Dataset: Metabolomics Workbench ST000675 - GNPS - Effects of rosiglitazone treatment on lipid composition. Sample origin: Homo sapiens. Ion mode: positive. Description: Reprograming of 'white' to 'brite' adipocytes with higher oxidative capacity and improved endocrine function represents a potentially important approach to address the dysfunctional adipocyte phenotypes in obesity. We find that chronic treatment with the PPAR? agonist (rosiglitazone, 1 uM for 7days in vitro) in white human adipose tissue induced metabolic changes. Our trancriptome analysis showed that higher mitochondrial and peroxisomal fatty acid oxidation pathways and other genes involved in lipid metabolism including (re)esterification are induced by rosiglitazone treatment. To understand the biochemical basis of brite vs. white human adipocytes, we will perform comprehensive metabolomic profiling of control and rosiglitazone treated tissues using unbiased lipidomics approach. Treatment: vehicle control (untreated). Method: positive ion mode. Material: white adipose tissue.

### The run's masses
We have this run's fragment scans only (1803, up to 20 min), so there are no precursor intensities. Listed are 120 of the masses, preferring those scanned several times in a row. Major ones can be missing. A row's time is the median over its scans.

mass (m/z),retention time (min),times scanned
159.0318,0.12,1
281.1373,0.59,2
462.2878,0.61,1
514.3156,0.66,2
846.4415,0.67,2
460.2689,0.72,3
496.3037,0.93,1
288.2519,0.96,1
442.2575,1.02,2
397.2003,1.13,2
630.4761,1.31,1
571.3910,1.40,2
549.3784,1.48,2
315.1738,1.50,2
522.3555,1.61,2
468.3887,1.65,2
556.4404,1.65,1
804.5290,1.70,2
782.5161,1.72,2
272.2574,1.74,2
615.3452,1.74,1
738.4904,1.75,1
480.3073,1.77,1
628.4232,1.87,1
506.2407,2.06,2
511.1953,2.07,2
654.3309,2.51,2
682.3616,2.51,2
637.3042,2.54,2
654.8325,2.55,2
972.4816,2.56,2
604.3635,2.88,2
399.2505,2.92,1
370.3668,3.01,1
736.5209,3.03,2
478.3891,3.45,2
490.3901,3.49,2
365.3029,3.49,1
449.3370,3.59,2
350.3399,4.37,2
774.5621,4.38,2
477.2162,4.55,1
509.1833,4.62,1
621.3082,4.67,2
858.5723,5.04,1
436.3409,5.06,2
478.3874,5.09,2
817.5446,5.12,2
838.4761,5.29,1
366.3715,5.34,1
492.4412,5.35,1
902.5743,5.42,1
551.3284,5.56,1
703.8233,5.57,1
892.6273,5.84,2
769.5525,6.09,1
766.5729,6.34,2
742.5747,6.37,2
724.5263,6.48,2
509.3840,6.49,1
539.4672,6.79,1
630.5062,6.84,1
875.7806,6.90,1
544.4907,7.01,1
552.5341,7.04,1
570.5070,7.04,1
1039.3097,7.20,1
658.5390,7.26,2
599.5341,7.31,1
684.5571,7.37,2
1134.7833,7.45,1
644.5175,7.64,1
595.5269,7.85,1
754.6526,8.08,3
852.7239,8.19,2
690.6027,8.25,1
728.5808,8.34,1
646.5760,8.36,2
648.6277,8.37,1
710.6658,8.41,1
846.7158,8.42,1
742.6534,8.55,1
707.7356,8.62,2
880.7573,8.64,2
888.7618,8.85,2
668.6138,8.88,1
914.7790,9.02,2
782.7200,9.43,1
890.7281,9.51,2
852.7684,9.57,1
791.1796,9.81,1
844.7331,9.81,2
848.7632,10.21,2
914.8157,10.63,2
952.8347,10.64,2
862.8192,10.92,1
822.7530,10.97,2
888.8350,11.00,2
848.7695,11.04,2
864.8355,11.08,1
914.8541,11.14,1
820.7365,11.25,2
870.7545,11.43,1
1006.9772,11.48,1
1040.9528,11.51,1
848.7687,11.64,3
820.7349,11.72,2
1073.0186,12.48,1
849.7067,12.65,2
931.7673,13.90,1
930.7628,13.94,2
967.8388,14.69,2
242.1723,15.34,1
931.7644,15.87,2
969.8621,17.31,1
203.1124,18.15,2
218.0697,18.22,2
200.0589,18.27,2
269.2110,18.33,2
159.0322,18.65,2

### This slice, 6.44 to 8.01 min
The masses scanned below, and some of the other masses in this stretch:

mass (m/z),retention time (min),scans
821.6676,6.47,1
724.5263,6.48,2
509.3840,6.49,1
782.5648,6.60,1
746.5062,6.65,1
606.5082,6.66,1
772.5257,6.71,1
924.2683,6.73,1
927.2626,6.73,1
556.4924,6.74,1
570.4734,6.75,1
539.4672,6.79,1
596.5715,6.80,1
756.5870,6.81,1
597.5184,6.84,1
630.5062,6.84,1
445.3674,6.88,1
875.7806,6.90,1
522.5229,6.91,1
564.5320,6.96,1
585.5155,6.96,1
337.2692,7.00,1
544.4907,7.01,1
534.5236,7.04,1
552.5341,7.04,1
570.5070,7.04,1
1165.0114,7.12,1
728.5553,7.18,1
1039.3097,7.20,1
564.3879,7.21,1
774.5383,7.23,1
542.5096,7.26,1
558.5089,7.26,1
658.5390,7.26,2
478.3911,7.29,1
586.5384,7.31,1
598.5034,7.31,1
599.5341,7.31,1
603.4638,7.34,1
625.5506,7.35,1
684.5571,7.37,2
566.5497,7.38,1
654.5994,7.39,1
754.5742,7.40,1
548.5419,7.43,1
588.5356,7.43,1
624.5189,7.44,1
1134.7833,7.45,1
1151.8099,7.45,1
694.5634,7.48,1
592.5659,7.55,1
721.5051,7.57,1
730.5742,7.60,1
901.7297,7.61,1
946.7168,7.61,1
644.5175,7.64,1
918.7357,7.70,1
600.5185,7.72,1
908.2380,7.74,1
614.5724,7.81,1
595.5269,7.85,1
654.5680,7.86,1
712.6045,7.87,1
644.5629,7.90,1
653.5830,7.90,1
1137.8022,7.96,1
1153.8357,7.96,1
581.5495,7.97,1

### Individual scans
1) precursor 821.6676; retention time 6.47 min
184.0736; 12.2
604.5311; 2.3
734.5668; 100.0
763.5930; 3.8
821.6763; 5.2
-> Ion formula probably C45H94N2O8P+. This scan alone may not settle the call.
Peaks: 821.6763: precursor | 734.5668: C40H81NO8P+ | 184.0736: C5H15NO4P+

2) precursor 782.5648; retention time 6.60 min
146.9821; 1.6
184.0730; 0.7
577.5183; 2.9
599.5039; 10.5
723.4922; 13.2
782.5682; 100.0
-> Lipid PC 34:1 (C42H82NO8P, [M+Na]+); chains and positions are not fixed.
Peaks: 782.5682: precursor | 723.4922: C39H73NaO8P+ | 146.9821: C2H5NaO4P+

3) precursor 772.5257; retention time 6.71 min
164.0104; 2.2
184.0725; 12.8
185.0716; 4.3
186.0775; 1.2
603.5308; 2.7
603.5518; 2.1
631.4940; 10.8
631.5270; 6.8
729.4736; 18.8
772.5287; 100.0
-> Likely formula C43H76NO7P ([M+Na]+, ion C43H76NNaO7P+). Class: Glycerophospholipids.
Peaks: 772.5287: precursor | 729.4736: C40H69NNaO7P+•

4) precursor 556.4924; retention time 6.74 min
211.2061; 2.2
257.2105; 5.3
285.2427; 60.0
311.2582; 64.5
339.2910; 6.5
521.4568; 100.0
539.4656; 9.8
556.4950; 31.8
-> diacylglycerol; DG 14:0_16:1; C33H62O5; [M+NH4]+. Double-bond positions are not determined.
Peaks: 556.4950: precursor | 539.4656: C33H63O5+ | 521.4568: C33H61O4+ | 339.2910: C21H39O3+ | 311.2582: C19H35O3+ | 285.2427: C17H33O3+ | 257.2105: C15H29O3+

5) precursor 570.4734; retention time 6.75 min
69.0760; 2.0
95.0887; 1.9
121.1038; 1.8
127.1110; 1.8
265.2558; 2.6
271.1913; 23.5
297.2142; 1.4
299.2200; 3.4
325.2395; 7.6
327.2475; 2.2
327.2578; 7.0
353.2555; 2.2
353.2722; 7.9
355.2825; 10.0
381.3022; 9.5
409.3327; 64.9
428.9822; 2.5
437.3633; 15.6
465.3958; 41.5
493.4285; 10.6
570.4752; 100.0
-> [M+NH4]+ of TG 30:1, C33H60O6 (rule-based lipid annotation).
Peaks: 570.4752: precursor | 493.4285: C31H57O4+ | 465.3958: C29H53O4+ | 437.3633: C27H49O4+ | 409.3327: C25H45O4+ | 381.3022: C23H41O4+ | 325.2395: C19H33O4+ | 271.1913: C15H27O4+

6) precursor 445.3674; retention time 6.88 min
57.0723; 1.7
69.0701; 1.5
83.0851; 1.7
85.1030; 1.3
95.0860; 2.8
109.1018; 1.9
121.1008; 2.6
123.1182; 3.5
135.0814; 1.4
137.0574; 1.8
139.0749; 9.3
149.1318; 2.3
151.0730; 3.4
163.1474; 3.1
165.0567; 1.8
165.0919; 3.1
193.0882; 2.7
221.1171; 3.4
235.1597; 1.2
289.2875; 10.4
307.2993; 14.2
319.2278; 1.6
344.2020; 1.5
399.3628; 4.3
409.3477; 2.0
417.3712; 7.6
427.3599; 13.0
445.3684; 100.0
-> Composition C29H49O3+; not identified further.
Peaks: 445.3684: precursor | 427.3599: C29H47O2+ | 417.3712: C28H49O2+ | 409.3477: C29H45O+ | 399.3628: C28H47O+ | 319.2278: C20H31O3+ | 307.2993: C21H39O+ | 221.1171: C13H17O3+ | 165.0919: C10H13O2+ | 163.1474: C12H19+ | 149.1318: C11H17+ | 139.0749: C8H11O2+ | 135.0814: C9H11O+ | 121.1008: C9H13+ | 109.1018: C8H13+ | 95.0860: C7H11+ | 83.0851: C6H11+ | 69.0701: C5H9+

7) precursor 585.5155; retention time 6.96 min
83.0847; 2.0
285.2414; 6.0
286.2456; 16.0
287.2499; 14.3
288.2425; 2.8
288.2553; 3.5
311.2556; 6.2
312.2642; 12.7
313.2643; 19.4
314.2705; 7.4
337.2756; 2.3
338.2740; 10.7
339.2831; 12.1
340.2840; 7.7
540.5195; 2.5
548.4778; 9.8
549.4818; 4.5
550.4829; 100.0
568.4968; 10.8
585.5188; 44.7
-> Ion formula probably C34H69N2O5+. This ion alone may not settle the call.
Peaks: 585.5188: precursor | 568.4968: C34H66NO5+ | 550.4829: C34H64NO4+ | 340.2840: C20H38NO3+ | 313.2643: C21H33N2+ | 287.2499: C19H31N2+ | 285.2414: C17H33O3+

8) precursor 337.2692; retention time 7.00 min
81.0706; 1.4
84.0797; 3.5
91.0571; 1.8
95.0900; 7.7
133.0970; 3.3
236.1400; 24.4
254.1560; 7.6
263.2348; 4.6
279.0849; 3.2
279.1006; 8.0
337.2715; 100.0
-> By mass alone: 133.0970 C5H13N2O2+, 81.0706 C6H9+.

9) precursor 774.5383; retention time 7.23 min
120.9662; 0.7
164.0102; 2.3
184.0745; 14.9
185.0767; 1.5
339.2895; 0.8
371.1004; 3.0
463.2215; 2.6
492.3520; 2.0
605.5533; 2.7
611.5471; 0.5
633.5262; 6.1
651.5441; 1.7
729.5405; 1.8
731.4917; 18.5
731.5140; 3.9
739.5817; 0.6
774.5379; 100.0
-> Ion formula probably C43H78NNaO7P+. Class: Glycerophospholipids.
Peaks: 774.5379: precursor | 605.5533: C39H73O4+ | 463.2215: C23H37NaO6P+

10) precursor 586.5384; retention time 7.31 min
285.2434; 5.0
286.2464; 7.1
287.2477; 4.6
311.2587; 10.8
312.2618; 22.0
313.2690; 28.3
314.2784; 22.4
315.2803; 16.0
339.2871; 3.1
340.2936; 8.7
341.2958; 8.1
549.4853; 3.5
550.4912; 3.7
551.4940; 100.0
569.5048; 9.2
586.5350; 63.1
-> Candidate ion formulas, none certain: C35H72NO5+ 0.32.

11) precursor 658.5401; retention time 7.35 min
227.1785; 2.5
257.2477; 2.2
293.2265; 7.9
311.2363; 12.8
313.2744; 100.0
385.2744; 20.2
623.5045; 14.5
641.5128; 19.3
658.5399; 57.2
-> Level 3: DG 16:0_22:6 | C41H68O5 | [M+NH4]+.
Peaks: 658.5399: precursor | 641.5128: C41H69O5+ | 623.5045: C41H67O4+ | 385.2744: C25H37O3+ | 313.2744: C19H37O3+ | 311.2363: C22H31O+ | 293.2265: C22H29+

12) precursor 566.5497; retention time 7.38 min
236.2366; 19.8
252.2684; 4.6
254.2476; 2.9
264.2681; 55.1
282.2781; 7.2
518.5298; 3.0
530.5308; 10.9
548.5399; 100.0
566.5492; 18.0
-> Lipid: Cer 36:1;O2 (C36H71NO3, [M+H]+). Sum composition; the individual chains are not resolved.
Peaks: 566.5492: precursor | 548.5399: C36H70NO2+ | 530.5308: C36H68NO+ | 282.2781: C18H36NO+ | 264.2681: C18H34N+ | 252.2684: C17H34N+ | 236.2366: C16H30N+

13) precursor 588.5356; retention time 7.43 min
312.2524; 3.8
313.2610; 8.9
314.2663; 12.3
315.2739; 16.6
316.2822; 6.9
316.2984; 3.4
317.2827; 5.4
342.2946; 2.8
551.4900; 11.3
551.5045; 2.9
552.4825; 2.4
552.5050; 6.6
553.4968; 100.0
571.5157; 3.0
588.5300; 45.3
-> Comes out with scan 12, and the two masses fit one molecule, C36H71NO3, as [M+H]+ there and [M+Na]+ here. Going by this scan only: Ion formula probably C38H70NO3+.
Peaks: 588.5300: precursor | 553.4968: C38H65O2+ | 317.2827: C22H37O+

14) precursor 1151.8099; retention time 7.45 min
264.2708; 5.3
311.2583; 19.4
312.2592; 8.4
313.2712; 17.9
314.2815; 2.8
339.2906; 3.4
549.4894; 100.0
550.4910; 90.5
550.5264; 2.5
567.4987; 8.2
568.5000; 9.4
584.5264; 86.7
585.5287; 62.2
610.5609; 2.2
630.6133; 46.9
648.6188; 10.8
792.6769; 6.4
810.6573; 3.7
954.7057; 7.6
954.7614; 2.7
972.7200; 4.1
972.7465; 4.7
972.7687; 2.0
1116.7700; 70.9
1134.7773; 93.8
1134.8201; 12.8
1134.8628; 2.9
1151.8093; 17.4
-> Composition C60H115N2O18+; not identified further. This ion alone may not settle the call. Some main peaks are unassigned, so the spectrum may be mixed.

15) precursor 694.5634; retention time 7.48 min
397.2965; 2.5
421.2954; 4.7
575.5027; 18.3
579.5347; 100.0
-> Reads as inorganic or metal-containing ion.

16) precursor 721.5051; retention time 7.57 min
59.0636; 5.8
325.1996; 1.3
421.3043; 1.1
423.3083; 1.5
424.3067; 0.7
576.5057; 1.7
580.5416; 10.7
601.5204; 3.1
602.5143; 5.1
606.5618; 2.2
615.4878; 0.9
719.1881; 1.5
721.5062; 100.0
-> Ion formula probably C44H70N2O4P+. This ion alone may not settle the call.

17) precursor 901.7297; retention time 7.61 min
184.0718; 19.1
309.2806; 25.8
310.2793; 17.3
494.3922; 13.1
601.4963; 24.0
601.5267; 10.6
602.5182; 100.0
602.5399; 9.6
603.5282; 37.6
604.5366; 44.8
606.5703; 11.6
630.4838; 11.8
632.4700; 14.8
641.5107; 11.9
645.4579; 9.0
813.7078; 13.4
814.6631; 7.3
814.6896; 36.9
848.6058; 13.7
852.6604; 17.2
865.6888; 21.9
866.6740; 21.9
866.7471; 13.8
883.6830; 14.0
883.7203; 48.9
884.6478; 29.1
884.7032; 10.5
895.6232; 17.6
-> Mass differences fit NH3 to 884.7032, H2O to 883.7203.

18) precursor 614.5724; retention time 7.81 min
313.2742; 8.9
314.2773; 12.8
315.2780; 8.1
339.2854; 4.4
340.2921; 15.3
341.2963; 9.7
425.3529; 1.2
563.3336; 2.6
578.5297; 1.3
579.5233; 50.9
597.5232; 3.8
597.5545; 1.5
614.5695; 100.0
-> Composition C37H76NO5+; not identified further.

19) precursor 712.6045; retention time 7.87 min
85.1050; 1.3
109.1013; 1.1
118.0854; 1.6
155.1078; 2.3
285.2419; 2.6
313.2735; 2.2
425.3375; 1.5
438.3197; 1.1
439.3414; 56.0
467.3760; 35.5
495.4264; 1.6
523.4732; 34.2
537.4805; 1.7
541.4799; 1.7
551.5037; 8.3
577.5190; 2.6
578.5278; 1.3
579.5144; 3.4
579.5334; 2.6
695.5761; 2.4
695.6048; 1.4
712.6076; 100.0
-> Ion formula probably C42H82NO7+.
Peaks: 712.6076: precursor | 579.5334: C37H71O4+ | 579.5144: C40H67O2+ | 577.5190: C37H69O4+ | 551.5037: C35H67O4+ | 523.4732: C33H63O4+ | 467.3760: C28H51O5+ | 439.3414: C26H47O5+ | 313.2735: C19H37O3+ | 285.2419: C17H33O3+ | 155.1078: C9H15O2+

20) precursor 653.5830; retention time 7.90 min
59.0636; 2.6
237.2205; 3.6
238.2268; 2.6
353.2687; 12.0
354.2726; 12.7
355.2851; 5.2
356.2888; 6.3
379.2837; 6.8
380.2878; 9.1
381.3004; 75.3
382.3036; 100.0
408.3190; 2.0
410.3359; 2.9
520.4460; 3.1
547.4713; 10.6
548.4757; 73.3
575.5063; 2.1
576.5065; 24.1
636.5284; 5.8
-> Ion formula probably C39H77N2O5+. This ion alone may not settle the call.

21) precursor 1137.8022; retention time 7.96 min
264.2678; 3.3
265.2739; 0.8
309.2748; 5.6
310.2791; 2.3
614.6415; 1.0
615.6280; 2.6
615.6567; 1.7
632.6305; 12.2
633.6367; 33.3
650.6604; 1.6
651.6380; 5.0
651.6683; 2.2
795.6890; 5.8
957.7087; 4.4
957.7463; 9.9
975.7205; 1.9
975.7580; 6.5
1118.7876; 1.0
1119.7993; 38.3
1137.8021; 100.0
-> Ion formula probably C60H114NO18+. What was isolated is the M+1 isotope of that ion.

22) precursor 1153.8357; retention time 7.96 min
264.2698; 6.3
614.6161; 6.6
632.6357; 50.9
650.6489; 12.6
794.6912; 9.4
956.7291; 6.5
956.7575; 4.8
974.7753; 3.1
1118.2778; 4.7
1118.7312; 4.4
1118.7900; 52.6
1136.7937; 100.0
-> Composition C60H117N2O18+; not identified further.

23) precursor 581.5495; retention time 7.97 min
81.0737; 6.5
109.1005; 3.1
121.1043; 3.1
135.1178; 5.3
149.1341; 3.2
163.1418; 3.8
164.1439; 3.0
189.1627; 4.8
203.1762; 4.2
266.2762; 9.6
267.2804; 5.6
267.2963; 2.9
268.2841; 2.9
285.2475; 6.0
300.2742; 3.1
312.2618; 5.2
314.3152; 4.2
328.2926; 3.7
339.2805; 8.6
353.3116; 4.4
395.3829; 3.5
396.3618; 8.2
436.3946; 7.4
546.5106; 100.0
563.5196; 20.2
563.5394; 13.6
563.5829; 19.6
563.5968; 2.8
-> Mass differences fit H2O to 563.5394. By mass alone: 135.1178 C10H15+.

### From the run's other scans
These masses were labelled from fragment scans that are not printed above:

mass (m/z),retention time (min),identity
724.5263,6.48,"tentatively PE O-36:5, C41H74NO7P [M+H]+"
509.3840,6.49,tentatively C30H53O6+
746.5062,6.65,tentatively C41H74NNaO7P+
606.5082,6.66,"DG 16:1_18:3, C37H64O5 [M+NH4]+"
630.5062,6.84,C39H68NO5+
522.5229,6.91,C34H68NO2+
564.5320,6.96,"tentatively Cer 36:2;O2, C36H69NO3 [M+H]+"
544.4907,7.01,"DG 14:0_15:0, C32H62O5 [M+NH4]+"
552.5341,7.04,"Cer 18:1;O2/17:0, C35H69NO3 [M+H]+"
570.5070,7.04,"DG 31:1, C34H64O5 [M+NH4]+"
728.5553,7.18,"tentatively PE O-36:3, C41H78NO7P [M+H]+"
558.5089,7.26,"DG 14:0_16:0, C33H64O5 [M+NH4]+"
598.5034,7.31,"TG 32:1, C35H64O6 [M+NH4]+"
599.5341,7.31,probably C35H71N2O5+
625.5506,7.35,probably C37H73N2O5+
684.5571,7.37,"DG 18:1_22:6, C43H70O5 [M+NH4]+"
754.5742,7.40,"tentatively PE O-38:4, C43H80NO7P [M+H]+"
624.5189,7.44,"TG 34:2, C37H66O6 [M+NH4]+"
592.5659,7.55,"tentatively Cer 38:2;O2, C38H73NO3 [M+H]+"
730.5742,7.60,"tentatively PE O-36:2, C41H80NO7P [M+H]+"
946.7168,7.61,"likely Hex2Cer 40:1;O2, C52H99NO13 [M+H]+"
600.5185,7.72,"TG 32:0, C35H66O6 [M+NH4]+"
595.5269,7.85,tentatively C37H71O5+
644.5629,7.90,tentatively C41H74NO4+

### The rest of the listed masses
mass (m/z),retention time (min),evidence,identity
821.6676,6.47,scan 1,tentatively C45H94N2O8P+
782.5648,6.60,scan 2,"PC 34:1, C42H82NO8P [M+Na]+"
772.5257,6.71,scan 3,probably C43H76NO7P [M+Na]+
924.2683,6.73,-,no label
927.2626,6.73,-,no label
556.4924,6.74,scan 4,"DG 14:0_16:1, C33H62O5 [M+NH4]+"
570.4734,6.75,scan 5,"TG 30:1, C33H60O6 [M+NH4]+"
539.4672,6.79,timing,probably [M+H]+ of the molecule that gives 556.4924 (DG 14:0_16:1)
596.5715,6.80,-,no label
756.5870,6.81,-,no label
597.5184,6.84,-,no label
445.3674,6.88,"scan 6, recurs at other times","C29H49O3+ (perhaps background, or a peak's tail)"
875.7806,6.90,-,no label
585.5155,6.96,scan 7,tentatively C34H69N2O5+
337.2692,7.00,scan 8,no label
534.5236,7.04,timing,probably [M+H-H2O]+ of the molecule that gives 552.5341 (Cer 18:1;O2/17:0)
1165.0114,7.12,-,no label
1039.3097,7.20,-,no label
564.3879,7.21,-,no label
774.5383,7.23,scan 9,tentatively C43H78NNaO7P+
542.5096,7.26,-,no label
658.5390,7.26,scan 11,"DG 16:0_22:6, C41H68O5 [M+NH4]+"
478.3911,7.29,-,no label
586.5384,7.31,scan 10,no label
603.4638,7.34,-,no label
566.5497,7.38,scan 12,"Cer 36:1;O2, C36H71NO3 [M+H]+"
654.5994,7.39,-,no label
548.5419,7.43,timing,probably [M+H-H2O]+ of the molecule that gives 566.5497 (Cer 36:1;O2)
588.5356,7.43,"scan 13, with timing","tentatively C38H70NO3+, though it may just be [M+Na]+ of the molecule that gives 566.5497 (Cer 36:1;O2)"
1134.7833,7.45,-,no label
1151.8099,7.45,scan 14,probably C60H115N2O18+ (the spectrum may be mixed)
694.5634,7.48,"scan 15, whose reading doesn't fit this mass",no label
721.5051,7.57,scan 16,tentatively C44H70N2O4P+
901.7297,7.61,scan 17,no label
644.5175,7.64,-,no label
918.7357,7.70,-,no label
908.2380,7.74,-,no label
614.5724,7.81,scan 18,probably C37H76NO5+
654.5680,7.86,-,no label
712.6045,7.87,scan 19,tentatively C42H82NO7+
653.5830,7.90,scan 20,tentatively C39H77N2O5+
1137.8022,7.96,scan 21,perhaps an isotope peak of C60H114NO18+
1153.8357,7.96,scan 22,probably C60H117N2O18+
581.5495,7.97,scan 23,no label

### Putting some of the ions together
- At 6.74 min, 2 masses probably come from one molecule, DG 14:0_16:1 (C33H62O5): 556.4924 [M+NH4]+ and 539.4672 [M+H]+.
- At 7.04 min, 2 masses probably come from one molecule, Cer 18:1;O2/17:0 (C35H69NO3): 552.5341 [M+H]+ and 534.5236 [M+H-H2O]+.
- At 7.38 min, 2 masses probably come from one molecule, Cer 36:1;O2 (C36H71NO3): 566.5497 [M+H]+ and 548.5419 [M+H-H2O]+.